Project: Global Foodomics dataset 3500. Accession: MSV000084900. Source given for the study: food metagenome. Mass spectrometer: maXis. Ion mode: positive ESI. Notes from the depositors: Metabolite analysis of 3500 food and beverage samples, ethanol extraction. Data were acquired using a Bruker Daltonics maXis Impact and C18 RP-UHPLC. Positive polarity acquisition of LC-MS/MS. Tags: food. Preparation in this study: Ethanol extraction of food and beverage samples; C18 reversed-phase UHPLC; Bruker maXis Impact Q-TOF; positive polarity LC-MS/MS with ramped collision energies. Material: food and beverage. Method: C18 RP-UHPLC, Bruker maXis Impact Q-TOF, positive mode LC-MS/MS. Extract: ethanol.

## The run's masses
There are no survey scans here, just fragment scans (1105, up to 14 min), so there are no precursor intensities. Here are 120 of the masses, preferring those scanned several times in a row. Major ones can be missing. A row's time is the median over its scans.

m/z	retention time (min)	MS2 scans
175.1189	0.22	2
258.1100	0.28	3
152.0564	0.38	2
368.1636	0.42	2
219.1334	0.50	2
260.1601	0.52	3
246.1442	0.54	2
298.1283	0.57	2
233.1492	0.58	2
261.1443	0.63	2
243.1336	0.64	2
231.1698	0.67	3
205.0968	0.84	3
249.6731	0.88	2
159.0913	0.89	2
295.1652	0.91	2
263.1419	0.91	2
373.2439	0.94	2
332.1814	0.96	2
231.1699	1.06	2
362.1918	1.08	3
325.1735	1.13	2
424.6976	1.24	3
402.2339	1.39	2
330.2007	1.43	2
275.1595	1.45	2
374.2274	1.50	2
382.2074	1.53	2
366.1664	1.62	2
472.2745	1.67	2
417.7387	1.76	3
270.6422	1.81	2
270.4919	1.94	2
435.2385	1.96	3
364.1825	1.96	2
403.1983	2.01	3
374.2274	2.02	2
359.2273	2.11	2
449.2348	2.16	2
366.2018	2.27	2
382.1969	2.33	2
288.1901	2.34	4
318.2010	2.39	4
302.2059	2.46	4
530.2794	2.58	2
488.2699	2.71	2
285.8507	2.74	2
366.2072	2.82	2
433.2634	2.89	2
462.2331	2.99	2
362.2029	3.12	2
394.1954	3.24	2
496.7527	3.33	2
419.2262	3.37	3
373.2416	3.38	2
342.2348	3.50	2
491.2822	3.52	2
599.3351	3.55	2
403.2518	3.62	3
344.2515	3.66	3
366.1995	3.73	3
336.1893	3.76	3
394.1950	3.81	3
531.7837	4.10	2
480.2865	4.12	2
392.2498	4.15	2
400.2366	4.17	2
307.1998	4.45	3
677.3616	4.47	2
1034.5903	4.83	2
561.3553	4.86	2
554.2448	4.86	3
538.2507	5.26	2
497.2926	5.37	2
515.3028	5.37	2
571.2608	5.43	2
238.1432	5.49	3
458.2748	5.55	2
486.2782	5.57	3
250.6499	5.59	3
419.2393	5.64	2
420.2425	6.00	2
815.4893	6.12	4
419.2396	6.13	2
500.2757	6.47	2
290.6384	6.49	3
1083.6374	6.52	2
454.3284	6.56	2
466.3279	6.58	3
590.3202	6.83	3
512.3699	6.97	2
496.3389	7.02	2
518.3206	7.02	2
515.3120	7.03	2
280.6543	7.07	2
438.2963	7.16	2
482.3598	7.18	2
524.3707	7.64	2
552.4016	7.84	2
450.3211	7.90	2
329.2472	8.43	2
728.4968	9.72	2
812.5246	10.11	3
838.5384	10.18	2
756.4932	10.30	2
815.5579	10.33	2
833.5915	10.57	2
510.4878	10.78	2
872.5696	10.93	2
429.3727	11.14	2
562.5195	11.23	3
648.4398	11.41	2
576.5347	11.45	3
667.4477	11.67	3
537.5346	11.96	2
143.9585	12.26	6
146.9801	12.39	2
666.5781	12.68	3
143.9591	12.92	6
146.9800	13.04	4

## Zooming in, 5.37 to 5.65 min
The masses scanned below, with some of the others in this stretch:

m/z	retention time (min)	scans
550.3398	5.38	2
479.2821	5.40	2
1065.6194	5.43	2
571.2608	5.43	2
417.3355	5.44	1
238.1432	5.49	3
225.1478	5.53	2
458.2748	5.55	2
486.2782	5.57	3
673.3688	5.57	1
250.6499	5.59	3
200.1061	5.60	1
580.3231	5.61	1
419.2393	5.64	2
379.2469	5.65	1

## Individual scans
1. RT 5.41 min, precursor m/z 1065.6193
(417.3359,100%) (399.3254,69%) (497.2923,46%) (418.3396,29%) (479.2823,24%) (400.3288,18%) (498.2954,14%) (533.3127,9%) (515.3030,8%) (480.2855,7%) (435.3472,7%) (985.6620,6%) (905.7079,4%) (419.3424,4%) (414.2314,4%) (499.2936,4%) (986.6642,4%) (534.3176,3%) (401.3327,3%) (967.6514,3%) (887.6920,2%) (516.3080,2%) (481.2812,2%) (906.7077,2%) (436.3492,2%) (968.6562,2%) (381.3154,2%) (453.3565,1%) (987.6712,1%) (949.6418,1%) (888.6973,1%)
Ion formula C54H97O16S2+; adduct and structure open. Class: Steroids and steroid derivatives.
Chance of each structure for C27H48O8S [2M+H]+:
5b-Cyprinol sulfate, CC(CCCC(CO)COS(=O)(=O)O)C1CCC2C3C(O)CC4CC(O)CCC4(C)C3CC(O)C12C (0.24)
CC(CCCC(CO)COS(=O)(=O)O)C1CCC2C3C(O)CC4CC(O)CCC4(C)C3C(O)CC12C (0.07)
CC(CCCC(C)(O)COS(=O)(=O)O)C1CCC2C3C(O)CC4CC(O)CCC4(C)C3CC(O)C12C (0.03)
none of these (0.66)
Assigned peaks:
985.6620 C54H97O13S+ (loss of SO3)
417.3359 C27H45O3+
399.3254 C27H43O2+

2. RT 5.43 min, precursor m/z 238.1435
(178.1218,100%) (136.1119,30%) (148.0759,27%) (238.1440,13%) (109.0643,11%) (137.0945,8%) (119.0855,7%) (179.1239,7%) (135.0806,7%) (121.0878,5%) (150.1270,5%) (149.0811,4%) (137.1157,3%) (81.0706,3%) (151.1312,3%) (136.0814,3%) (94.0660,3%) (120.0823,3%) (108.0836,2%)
C13H20NO3+; most likely C13H19NO3 as [M+H]+. No structure assigned.
Assigned peaks:
238.1440 C13H20NO3+ (precursor)
178.1218 C11H16NO+ (loss of C2H4O2)
150.1270 C10H16N+ (loss of C3H4O3)
148.0759 C9H10NO+ (loss of C4H10O2)
136.1119 C9H14N+
135.0806 C9H11O+
119.0855 C9H11+
109.0643 C7H9O+

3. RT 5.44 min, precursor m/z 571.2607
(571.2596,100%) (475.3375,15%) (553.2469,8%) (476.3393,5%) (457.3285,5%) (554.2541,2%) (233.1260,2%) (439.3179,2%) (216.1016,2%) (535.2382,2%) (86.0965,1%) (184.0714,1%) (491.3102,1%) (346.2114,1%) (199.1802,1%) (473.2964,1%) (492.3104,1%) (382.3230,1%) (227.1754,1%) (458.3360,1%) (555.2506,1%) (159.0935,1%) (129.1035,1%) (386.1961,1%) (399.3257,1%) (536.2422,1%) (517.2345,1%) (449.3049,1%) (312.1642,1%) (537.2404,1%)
Precursor loses 2 H2O to 535.2382. Low-mass fragments fit 86.0965 C5H12N+. Formula: undetermined. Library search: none.

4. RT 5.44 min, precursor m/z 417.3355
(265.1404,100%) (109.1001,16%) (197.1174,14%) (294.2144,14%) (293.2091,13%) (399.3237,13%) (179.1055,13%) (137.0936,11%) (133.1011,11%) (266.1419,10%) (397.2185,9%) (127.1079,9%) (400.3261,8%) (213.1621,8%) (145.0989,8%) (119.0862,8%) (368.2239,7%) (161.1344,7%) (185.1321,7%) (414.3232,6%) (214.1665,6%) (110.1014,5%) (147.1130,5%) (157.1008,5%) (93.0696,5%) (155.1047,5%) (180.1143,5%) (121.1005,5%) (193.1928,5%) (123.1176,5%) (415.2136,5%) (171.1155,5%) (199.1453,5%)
Ion formula C27H45O3+; adduct and structure open. Some main peaks are unassigned, so the spectrum may be mixed.

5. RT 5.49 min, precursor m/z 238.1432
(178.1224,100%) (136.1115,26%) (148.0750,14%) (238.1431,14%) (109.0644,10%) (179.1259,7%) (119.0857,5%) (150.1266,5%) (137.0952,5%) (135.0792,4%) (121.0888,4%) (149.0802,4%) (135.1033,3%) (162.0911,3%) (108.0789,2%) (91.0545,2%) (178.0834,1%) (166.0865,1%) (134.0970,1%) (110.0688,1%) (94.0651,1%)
C13H20NO3+; most likely C13H19NO3 as [M+H]+. No structure assigned.
Assigned peaks:
238.1431 C13H20NO3+ (precursor)
178.1224 C11H16NO+ (loss of C2H4O2)
150.1266 C10H16N+ (loss of C3H4O3)
148.0750 C9H10NO+ (loss of C4H10O2)
137.0952 C9H13O+
136.1115 C9H14N+
135.0792 C9H11O+
119.0857 C9H11+
109.0644 C7H9O+

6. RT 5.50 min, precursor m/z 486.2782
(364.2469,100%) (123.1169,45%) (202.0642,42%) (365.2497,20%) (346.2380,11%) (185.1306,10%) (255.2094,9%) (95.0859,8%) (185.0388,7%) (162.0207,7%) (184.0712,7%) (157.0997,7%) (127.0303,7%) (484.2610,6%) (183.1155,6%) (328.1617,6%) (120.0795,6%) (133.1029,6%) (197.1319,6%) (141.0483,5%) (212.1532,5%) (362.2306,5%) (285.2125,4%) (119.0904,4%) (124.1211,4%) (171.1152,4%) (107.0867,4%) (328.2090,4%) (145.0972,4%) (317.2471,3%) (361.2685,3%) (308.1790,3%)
Low-mass fragments fit 123.1169 C9H15+, 95.0859 C7H11+. Formula: undetermined. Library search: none.

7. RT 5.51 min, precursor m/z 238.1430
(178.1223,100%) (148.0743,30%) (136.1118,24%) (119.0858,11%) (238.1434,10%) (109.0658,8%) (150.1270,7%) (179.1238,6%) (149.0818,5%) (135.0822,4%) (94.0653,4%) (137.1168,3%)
C13H20NO3+; most likely C13H19NO3 as [M+H]+. No structure assigned.
Assigned peaks:
238.1434 C13H20NO3+ (precursor)
178.1223 C11H16NO+ (loss of C2H4O2)
150.1270 C10H16N+ (loss of C3H4O3)
148.0743 C9H10NO+ (loss of C4H10O2)
136.1118 C9H14N+
119.0858 C9H11+

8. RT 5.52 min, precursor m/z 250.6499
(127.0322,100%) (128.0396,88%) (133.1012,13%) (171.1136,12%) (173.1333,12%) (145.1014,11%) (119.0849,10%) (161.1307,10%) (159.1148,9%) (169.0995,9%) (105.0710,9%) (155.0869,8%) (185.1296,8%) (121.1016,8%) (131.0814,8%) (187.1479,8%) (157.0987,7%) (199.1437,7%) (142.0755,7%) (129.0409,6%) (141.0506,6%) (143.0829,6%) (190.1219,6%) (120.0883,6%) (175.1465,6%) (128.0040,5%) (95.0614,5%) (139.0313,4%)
Formula: undetermined. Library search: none.

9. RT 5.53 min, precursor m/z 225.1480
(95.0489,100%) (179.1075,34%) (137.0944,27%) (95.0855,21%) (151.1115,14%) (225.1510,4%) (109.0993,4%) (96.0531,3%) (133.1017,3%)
Tentative composition C13H21O3+.
Assigned peaks:
151.1115 C10H15O+ (loss of C3H6O2)
95.0855 C7H11+
95.0489 C6H7O+

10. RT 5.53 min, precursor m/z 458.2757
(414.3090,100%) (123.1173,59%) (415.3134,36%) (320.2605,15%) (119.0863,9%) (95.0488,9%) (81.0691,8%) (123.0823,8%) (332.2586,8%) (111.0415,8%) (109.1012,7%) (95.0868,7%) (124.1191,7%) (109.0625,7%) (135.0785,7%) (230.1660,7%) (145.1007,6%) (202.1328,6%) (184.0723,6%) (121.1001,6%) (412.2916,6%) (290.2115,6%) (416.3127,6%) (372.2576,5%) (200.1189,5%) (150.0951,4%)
Low-mass fragments fit 145.1007 C11H13+, 121.1001 C9H13+, 109.1012 C8H13+, 81.0691 C6H9+. Formula: undetermined. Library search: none.

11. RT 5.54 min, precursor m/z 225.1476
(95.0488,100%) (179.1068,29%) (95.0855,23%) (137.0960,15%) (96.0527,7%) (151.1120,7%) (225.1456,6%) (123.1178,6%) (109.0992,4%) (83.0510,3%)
Tentative composition C13H21O3+.
Assigned peaks:
225.1456 C13H21O3+ (precursor)
179.1068 C11H15O2+ (loss of C2H6O)
151.1120 C10H15O+ (loss of C3H6O2)
137.0960 C9H13O+ (loss of C4H8O2)
95.0855 C7H11+
95.0488 C6H7O+

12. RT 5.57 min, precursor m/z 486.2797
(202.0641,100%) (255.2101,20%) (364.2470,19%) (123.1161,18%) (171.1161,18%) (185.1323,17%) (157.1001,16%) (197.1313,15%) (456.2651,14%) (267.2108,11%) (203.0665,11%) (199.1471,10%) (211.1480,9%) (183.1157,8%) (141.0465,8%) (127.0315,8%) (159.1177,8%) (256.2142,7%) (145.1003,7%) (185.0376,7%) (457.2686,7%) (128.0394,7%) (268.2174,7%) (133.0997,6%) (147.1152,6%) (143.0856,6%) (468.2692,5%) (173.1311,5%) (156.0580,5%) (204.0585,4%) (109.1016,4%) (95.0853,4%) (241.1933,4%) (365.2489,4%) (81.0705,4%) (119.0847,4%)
Low-mass fragments fit 171.1161 C13H15+, 157.1001 C12H13+, 145.1003 C11H13+, 143.0856 C11H11+, 123.1161 C9H15+. Formula: undetermined. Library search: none.

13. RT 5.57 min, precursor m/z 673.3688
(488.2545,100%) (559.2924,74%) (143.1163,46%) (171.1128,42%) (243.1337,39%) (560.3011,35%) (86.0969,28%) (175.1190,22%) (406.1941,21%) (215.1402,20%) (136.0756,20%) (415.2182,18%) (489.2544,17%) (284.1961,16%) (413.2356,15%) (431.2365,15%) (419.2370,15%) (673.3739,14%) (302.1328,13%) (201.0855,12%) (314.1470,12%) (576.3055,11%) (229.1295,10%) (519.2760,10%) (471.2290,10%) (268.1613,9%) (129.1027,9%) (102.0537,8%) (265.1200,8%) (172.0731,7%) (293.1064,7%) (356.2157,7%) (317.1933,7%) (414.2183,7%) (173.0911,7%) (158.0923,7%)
Low-mass fragments fit 173.0911 C7H13N2O3+, 136.0756 C8H10NO+, 86.0969 C5H12N+. Possible markers: 136.0756 (tyrosine immonium), 86.0969 (leucine or isoleucine immonium). Formula: undetermined. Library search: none.

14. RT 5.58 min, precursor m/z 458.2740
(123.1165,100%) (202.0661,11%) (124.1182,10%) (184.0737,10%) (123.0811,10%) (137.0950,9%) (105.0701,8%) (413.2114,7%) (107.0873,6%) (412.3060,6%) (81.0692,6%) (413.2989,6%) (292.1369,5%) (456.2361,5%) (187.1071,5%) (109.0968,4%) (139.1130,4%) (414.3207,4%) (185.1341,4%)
Low-mass fragments fit 123.1165 C9H15+, 105.0701 C8H9+, 81.0692 C6H9+. Formula: undetermined. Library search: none.

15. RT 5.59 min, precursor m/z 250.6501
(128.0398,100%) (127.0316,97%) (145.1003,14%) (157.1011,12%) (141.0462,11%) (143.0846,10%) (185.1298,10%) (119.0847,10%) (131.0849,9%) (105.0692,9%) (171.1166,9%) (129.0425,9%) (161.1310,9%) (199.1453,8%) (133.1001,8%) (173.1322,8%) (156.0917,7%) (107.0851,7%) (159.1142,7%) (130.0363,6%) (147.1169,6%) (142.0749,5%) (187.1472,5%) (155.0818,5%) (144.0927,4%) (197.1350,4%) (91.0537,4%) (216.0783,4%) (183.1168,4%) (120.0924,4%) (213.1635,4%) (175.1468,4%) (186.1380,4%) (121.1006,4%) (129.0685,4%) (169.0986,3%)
Formula: undetermined. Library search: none.

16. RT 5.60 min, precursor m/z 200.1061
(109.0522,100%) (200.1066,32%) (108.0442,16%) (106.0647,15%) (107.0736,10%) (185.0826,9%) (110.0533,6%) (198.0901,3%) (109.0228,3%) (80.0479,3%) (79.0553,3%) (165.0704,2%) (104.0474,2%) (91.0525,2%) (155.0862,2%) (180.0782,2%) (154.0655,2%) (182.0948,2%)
[M+H]+ of C13H13NO; a weak lead is 3-(4-methylanilino)phenol, Cc1ccc(Nc2cccc(O)c2)cc1 or something close to it. Class: Benzene and substituted derivatives.
Assigned peaks:
200.1066 C13H14NO+ (precursor)
109.0522 C6H7NO+•
108.0442 C6H6NO+ (loss of C7H8)
107.0736 C7H9N+•
106.0647 C7H8N+ (loss of C6H6O)

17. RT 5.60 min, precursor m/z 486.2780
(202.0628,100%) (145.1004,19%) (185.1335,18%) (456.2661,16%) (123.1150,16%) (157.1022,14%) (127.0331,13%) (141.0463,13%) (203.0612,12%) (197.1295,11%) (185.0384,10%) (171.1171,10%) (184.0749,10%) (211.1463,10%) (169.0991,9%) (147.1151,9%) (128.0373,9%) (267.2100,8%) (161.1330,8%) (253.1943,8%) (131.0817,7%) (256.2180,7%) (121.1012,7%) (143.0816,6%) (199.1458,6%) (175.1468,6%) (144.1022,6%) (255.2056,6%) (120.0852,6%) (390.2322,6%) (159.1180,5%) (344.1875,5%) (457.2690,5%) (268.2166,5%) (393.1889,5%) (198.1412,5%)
Precursor loses CH2O to 456.2661. Low-mass fragments fit 171.1171 C13H15+, 145.1004 C11H13+, 144.1022 C7H14NO2+, 121.1012 C9H13+. Formula: undetermined. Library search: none.

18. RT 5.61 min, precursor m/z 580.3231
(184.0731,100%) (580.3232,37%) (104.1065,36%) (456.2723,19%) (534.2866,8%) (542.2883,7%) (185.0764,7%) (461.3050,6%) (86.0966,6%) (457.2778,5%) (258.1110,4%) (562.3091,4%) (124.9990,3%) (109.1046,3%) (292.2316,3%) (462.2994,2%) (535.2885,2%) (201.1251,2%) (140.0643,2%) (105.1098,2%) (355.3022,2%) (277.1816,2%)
Low-mass fragments fit 104.1065 C5H14NO+, 86.0966 C5H12N+. Possible markers: 104.1065 (choline). Formula: undetermined. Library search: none.

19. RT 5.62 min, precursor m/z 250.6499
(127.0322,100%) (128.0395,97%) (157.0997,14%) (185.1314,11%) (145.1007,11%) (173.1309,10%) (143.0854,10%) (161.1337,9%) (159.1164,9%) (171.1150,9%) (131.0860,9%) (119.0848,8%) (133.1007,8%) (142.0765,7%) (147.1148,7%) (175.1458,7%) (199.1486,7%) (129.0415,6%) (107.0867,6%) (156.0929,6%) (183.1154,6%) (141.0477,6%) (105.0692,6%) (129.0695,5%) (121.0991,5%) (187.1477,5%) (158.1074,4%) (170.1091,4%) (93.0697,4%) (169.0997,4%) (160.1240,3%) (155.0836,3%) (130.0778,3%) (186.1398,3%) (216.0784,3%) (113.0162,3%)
Formula: undetermined. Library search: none.

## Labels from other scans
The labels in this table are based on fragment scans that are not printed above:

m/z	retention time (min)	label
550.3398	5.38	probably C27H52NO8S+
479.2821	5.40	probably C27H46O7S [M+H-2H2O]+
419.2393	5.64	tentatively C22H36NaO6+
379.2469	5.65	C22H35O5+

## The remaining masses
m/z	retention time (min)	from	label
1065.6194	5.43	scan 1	C54H97O16S2+
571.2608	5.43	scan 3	no label
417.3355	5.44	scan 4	probably C27H45O3+ (the spectrum may be mixed)
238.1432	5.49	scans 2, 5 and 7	probably C13H19NO3 [M+H]+
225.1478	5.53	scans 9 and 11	tentatively C13H21O3+
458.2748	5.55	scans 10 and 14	no label
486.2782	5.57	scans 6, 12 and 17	no label
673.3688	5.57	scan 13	no label
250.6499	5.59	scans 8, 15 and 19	no label
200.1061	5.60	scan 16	tentatively 3-(4-methylanilino)phenol or an isomer, C13H13NO [M+H]+
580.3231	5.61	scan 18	no label